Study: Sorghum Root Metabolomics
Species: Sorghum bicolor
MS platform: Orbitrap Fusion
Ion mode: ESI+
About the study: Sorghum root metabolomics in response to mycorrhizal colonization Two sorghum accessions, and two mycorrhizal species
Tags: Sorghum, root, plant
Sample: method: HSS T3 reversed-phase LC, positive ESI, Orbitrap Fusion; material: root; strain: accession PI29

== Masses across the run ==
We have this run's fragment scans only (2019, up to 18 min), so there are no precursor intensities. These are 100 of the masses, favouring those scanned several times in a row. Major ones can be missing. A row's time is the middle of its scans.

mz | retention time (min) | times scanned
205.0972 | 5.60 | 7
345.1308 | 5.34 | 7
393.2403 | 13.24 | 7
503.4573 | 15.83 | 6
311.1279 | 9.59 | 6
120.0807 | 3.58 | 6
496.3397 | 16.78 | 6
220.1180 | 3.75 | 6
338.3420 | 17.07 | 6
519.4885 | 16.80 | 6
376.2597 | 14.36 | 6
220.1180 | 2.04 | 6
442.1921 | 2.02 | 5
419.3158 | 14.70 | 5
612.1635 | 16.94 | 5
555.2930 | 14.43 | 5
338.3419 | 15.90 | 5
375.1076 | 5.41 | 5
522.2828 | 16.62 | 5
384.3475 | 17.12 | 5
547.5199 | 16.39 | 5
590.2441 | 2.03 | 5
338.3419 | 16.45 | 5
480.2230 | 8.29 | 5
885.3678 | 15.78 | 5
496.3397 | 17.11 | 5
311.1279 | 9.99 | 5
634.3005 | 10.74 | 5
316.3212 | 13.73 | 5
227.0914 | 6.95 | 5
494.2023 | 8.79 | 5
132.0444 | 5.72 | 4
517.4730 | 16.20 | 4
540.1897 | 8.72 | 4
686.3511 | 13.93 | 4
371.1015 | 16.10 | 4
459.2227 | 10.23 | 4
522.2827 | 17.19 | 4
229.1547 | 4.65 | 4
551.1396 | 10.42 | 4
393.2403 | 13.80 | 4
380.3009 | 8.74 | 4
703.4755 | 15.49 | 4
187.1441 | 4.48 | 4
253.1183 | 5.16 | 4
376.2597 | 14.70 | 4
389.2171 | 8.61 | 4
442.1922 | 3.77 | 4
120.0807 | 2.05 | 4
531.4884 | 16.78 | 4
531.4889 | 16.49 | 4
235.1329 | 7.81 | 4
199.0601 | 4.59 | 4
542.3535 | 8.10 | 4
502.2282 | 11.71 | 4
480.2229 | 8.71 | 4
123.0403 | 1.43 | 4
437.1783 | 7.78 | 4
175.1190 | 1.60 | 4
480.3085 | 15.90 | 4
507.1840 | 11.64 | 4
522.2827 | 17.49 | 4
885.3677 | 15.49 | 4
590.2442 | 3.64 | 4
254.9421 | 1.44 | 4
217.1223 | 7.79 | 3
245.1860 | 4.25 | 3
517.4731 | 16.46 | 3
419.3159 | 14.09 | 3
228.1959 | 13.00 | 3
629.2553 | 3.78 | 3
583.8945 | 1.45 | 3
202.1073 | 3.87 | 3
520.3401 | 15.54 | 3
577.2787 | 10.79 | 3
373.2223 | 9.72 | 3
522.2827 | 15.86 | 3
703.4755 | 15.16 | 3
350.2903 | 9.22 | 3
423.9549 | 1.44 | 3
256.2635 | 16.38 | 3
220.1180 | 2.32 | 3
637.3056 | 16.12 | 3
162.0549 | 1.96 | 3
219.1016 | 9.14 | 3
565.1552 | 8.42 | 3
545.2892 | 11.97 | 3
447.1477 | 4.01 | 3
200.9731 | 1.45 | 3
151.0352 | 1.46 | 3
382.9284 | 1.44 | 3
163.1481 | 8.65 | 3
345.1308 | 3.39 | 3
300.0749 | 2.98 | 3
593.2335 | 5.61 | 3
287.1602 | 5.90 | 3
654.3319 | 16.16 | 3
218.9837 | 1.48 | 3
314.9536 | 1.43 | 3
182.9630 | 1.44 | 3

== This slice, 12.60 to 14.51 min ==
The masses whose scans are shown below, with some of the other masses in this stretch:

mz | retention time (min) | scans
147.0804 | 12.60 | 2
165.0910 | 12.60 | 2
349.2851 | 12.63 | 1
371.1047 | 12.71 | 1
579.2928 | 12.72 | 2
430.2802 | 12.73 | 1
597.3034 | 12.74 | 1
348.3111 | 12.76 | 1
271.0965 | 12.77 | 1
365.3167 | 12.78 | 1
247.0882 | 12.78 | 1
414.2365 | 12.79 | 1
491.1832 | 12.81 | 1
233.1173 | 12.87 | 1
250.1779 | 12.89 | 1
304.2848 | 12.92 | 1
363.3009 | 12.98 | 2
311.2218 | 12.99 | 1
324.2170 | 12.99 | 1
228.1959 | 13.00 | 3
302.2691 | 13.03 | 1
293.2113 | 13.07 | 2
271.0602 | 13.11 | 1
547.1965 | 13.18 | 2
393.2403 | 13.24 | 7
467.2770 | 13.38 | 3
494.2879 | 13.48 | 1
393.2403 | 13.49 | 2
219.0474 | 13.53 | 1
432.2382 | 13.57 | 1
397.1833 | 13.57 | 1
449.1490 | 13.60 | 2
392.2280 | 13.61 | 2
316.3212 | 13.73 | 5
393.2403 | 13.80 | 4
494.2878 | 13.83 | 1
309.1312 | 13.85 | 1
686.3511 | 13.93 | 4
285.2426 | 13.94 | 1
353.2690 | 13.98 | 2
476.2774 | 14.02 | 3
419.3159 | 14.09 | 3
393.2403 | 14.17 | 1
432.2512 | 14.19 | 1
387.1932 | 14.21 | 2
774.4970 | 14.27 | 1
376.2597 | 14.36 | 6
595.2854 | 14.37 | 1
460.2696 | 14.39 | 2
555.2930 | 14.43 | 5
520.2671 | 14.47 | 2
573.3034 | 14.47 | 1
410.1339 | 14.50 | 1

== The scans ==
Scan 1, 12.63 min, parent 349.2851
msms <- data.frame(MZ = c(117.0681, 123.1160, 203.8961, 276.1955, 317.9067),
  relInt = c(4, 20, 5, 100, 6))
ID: Likely formula C21H36N2O2 ([M+H]+, ion C21H37N2O2+).
Peak formulas, by exact mass: 123.1160 C9H15+; 276.1955 C17H26NO2+

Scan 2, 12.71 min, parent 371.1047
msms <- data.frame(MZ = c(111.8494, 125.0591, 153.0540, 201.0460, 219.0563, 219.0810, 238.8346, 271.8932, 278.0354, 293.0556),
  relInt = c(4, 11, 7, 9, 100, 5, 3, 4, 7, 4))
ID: Fragments with one fitting formula: 153.0540 C8H9O3+, 125.0591 C7H9O2+. Ranked ion formulas (unconfirmed): C21H20ClO4+, score 0.16.

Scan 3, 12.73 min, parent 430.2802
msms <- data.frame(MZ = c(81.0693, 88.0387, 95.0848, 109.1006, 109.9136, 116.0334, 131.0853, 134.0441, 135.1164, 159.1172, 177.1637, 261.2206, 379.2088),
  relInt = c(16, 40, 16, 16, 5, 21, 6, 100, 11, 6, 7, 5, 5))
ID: Tentatively 2-(17-carboxyheptadecanoylamino)butanedioic acid, O=C(O)CCCCCCCCCCCCCCCCC(=O)NC(CC(=O)O)C(=O)O or a related isomer (C22H39NO7, [M+H]+).
Peak formulas, by exact mass: 81.0693 C6H9+; 88.0387 C3H6NO2+; 95.0848 C7H11+; 109.1006 C8H13+; 116.0334 C4H6NO3+; 131.0853 C10H11+; 134.0441 C4H8NO4+; 135.1164 C10H15+; 177.1637 C13H21+; 261.2206 C18H29O+
Ranked candidates for C22H39NO7 [M+H]+: 2-(17-carboxyheptadecanoylamino)butanedioic acid, O=C(O)CCCCCCCCCCCCCCCCC(=O)NC(CC(=O)O)C(=O)O 10%; O=C(O)CC(NC(=O)CCCCCCCC1OC1CCCCCCCCO)C(=O)O (in silico) 4%; other 86%

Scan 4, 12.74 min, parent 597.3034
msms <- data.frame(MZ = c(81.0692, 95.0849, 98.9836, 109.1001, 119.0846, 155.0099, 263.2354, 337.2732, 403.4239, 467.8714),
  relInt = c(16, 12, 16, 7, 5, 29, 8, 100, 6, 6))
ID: A weak lead: LPI 18:2, C27H49O12P, [M+H]+.
Peak formulas, by exact mass: 81.0692 C6H9+; 95.0849 C7H11+; 98.9836 H4O4P+; 109.1001 C8H13+; 119.0846 C9H11+; 155.0099 C3H8O5P+; 263.2354 C18H31O+; 337.2732 C21H37O3+

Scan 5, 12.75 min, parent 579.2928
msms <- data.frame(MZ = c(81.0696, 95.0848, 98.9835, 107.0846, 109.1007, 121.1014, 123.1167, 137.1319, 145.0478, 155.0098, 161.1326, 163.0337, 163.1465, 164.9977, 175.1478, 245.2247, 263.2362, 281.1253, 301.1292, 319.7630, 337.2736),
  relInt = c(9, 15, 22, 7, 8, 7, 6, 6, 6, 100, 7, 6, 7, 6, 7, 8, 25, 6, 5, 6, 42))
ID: Comes out with scan 4, and together they fit one molecule, C27H49O12P, as [M+H]+ there and [M+H-H2O]+ here. The ion is then C27H48O11P+.
Peak formulas, by exact mass: 81.0696 C6H9+; 95.0848 C7H11+; 98.9835 H4O4P+; 107.0846 C8H11+; 109.1007 C8H13+; 121.1014 C9H13+; 123.1167 C9H15+; 137.1319 C10H17+; 155.0098 C3H8O5P+; 161.1326 C12H17+; 163.1465 C12H19+; 175.1478 C13H19+; 245.2247 C18H29+; 263.2362 C18H31O+

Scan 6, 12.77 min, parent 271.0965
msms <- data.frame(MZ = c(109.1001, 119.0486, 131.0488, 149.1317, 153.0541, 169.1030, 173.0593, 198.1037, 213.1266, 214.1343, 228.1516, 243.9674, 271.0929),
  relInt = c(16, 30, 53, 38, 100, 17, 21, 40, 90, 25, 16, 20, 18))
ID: Fragments with one fitting formula: 153.0541 C8H9O3+.

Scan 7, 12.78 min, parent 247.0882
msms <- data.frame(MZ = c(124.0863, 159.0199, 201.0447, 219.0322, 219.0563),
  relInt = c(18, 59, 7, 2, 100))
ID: [M+H]+ of C14H15O2P; best candidate, uncertain: ethyl diphenylphosphinate, CCOP(=O)(c1ccccc1)c1ccccc1. Class: Benzene and substituted derivatives.
Peak formulas, by exact mass: 219.0563 C12H12O2P+
Ranked candidates for C14H15O2P [M+H]+: ethyl diphenylphosphinate, CCOP(=O)(c1ccccc1)c1ccccc1 54%; other 46%

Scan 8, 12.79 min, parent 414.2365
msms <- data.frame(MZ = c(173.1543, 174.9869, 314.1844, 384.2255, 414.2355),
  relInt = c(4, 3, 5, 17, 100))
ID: Ion formula C21H33N3NaO4+; adduct and structure open. This ion alone may not settle the call.

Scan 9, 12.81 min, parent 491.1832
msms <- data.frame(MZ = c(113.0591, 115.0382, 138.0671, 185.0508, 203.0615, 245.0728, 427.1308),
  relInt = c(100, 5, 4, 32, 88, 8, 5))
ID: Fragments with one fitting formula: 115.0382 C5H7O3+, 113.0591 C6H9O2+.

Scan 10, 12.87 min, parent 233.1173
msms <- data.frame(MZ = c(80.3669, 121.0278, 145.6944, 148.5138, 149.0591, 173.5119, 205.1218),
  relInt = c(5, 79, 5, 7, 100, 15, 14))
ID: Ion formula C14H17O3+; adduct and structure open. Class: Organooxygen compounds.
Peak formulas, by exact mass: 121.0278 C7H5O2+; 149.0591 C9H9O2+; 205.1218 C13H17O2+

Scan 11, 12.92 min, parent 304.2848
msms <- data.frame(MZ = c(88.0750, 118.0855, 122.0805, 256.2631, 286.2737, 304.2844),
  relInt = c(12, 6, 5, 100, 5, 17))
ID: Tentatively N,N-bis(2-hydroxyethyl)tridecan-1-amine oxide, CCCCCCCCCCCCC[N+]([O-])(CCO)CCO or a related isomer (C17H37NO3, [M+H]+).
Peak formulas, by exact mass: 88.0750 C4H10NO+; 118.0855 C5H12NO2+; 122.0805 C4H12NO3+; 256.2631 C16H34NO+; 286.2737 C17H36NO2+; 304.2844 precursor

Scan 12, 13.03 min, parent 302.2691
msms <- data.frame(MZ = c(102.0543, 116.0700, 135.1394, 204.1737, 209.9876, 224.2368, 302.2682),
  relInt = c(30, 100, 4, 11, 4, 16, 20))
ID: [M+H]+ of C17H35NO3; probably CCCCCCCCCCCCCNC(C(=O)O)C(C)O or a near isomer.
Peak formulas, by exact mass: 102.0543 C4H8NO2+; 116.0700 C5H10NO2+; 204.1737 C14H22N+; 224.2368 C15H30N+; 302.2682 precursor

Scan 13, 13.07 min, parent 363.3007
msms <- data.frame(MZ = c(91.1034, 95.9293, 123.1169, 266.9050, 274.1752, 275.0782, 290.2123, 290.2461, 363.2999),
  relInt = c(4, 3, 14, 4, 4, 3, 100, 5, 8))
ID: Ion formula C22H39N2O2+; adduct and structure open. This scan alone may not settle the call.

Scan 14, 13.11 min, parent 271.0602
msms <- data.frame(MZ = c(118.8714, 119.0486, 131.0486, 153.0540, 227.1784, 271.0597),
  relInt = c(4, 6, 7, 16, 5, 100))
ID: Ion formula C15H11O5+; adduct and structure open.

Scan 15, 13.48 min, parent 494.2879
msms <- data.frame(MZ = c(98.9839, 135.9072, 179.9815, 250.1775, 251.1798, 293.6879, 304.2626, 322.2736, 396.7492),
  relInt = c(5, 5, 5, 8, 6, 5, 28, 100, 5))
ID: Tentative composition C23H45NO8P+.
Peak formulas, by exact mass: 98.9839 H4O4P+; 304.2626 C20H34NO+; 322.2736 C20H36NO2+

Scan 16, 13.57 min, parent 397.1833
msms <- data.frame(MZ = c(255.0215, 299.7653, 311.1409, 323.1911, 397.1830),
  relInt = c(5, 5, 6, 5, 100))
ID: Tentative composition C18H30NaO8+. This scan alone may not settle the call.

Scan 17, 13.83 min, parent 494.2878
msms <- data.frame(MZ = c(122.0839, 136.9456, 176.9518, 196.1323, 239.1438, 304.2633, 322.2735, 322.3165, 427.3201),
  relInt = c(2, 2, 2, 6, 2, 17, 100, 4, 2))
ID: Tentative composition C23H45NO8P+.
Peak formulas, by exact mass: 196.1323 C11H18NO2+; 322.2735 C20H36NO2+

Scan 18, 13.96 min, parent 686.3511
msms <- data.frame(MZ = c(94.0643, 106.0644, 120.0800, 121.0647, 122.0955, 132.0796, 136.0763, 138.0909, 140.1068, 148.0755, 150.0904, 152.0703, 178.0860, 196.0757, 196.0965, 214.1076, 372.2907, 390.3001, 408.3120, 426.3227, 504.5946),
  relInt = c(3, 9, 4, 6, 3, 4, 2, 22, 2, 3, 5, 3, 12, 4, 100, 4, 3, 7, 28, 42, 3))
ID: Fragments with one fitting formula: 150.0904 C9H12NO+, 138.0909 C8H12NO+, 121.0647 C8H9O+, 106.0644 C7H8N+.

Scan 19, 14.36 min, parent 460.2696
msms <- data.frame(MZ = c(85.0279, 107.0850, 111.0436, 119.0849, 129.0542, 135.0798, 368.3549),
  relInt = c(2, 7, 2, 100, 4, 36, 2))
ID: Ranked ion formulas (unconfirmed): C26H38NO6+, score 0.87. Assuming C26H38NO6+: assigned ions: 135.0798 C9H11O+, 129.0542 C6H9O3+, 119.0849 C9H11+, 107.0850 C8H11+.

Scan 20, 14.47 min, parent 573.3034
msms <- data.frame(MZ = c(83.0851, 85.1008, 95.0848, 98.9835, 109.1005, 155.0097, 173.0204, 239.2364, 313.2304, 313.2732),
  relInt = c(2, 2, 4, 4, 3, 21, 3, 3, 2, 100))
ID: Likely the lipid LPI 16:0 (C25H49O12P, [M+H]+).
Peak formulas, by exact mass: 98.9835 H4O4P+; 155.0097 C3H8O5P+; 313.2732 C19H37O3+

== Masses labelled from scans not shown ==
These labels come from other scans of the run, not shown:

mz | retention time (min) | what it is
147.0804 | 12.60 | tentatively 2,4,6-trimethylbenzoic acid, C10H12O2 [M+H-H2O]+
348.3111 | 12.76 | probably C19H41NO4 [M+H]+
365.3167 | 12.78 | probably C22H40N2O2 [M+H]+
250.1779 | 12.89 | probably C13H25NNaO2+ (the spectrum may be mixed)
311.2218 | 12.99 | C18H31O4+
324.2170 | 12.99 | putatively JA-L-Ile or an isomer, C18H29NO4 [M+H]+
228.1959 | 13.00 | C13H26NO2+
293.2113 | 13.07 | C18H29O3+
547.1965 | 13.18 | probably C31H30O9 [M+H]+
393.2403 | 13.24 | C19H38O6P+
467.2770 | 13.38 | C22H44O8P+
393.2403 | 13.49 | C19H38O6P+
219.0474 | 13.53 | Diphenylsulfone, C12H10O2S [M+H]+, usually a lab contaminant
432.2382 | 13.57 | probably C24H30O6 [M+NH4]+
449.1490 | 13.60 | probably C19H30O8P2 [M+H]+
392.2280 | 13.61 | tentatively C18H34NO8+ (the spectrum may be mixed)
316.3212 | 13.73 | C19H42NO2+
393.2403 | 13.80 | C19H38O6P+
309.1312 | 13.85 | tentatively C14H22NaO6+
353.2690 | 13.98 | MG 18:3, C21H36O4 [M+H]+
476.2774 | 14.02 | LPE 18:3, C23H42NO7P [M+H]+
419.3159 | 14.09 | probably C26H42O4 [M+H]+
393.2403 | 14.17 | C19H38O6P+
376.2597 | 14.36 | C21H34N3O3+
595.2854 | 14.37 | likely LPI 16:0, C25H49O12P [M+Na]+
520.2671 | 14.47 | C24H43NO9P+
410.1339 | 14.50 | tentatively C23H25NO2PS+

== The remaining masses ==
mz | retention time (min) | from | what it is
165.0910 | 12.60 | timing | probably [M+H]+ of the molecule that gives 147.0804 (tentatively 2,4,6-trimethylbenzoic acid)
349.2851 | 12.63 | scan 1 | probably C21H36N2O2 [M+H]+
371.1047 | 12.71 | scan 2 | unlabelled
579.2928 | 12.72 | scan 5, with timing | probably [M+H-H2O]+ of the molecule that gives 597.3034 (tentatively LPI 18:2)
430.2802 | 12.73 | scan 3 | tentatively 2-(17-carboxyheptadecanoylamino)butanedioic acid or an isomer, C22H39NO7 [M+H]+
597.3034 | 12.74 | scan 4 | tentatively LPI 18:2, C27H49O12P [M+H]+
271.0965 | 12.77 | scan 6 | unlabelled
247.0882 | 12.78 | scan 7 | tentatively ethyl diphenylphosphinate, C14H15O2P [M+H]+, usually a lab contaminant
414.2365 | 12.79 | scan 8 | probably C21H33N3NaO4+
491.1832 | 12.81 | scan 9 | unlabelled
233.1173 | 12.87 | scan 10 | C14H17O3+
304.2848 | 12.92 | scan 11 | tentatively N,N-bis(2-hydroxyethyl)tridecan-1-amine oxide or an isomer, C17H37NO3 [M+H]+, usually a lab contaminant
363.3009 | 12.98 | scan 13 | probably C22H39N2O2+
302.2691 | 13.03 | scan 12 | likely CCCCCCCCCCCCCNC(C(=O)O)C(C)O or an isomer, C17H35NO3 [M+H]+
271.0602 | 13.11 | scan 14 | probably C15H11O5+
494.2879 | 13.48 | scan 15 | tentatively C23H45NO8P+
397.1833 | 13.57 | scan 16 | tentatively C18H30NaO8+
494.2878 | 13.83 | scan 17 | tentatively C23H45NO8P+
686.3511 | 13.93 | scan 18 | unlabelled
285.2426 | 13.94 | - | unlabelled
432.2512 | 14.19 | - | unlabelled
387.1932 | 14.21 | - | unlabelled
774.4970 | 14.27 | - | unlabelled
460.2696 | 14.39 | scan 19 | unlabelled
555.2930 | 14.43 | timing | probably [M+H-H2O]+ of the molecule that gives 573.3034 (likely LPI 16:0)
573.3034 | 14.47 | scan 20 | likely LPI 16:0, C25H49O12P [M+H]+

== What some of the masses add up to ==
- At 12.60 min, 2 masses probably come from one molecule, tentatively 2,4,6-trimethylbenzoic acid (C10H12O2): 147.0804 [M+H-H2O]+ and 165.0910 [M+H]+.
- At 12.74 min, 2 masses probably come from one molecule, tentatively LPI 18:2 (C27H49O12P): 597.3034 [M+H]+ and 579.2928 [M+H-H2O]+.
- At 14.47 min, 2 masses probably come from one molecule, likely LPI 16:0 (C25H49O12P): 573.3034 [M+H]+ and 555.2930 [M+H-H2O]+.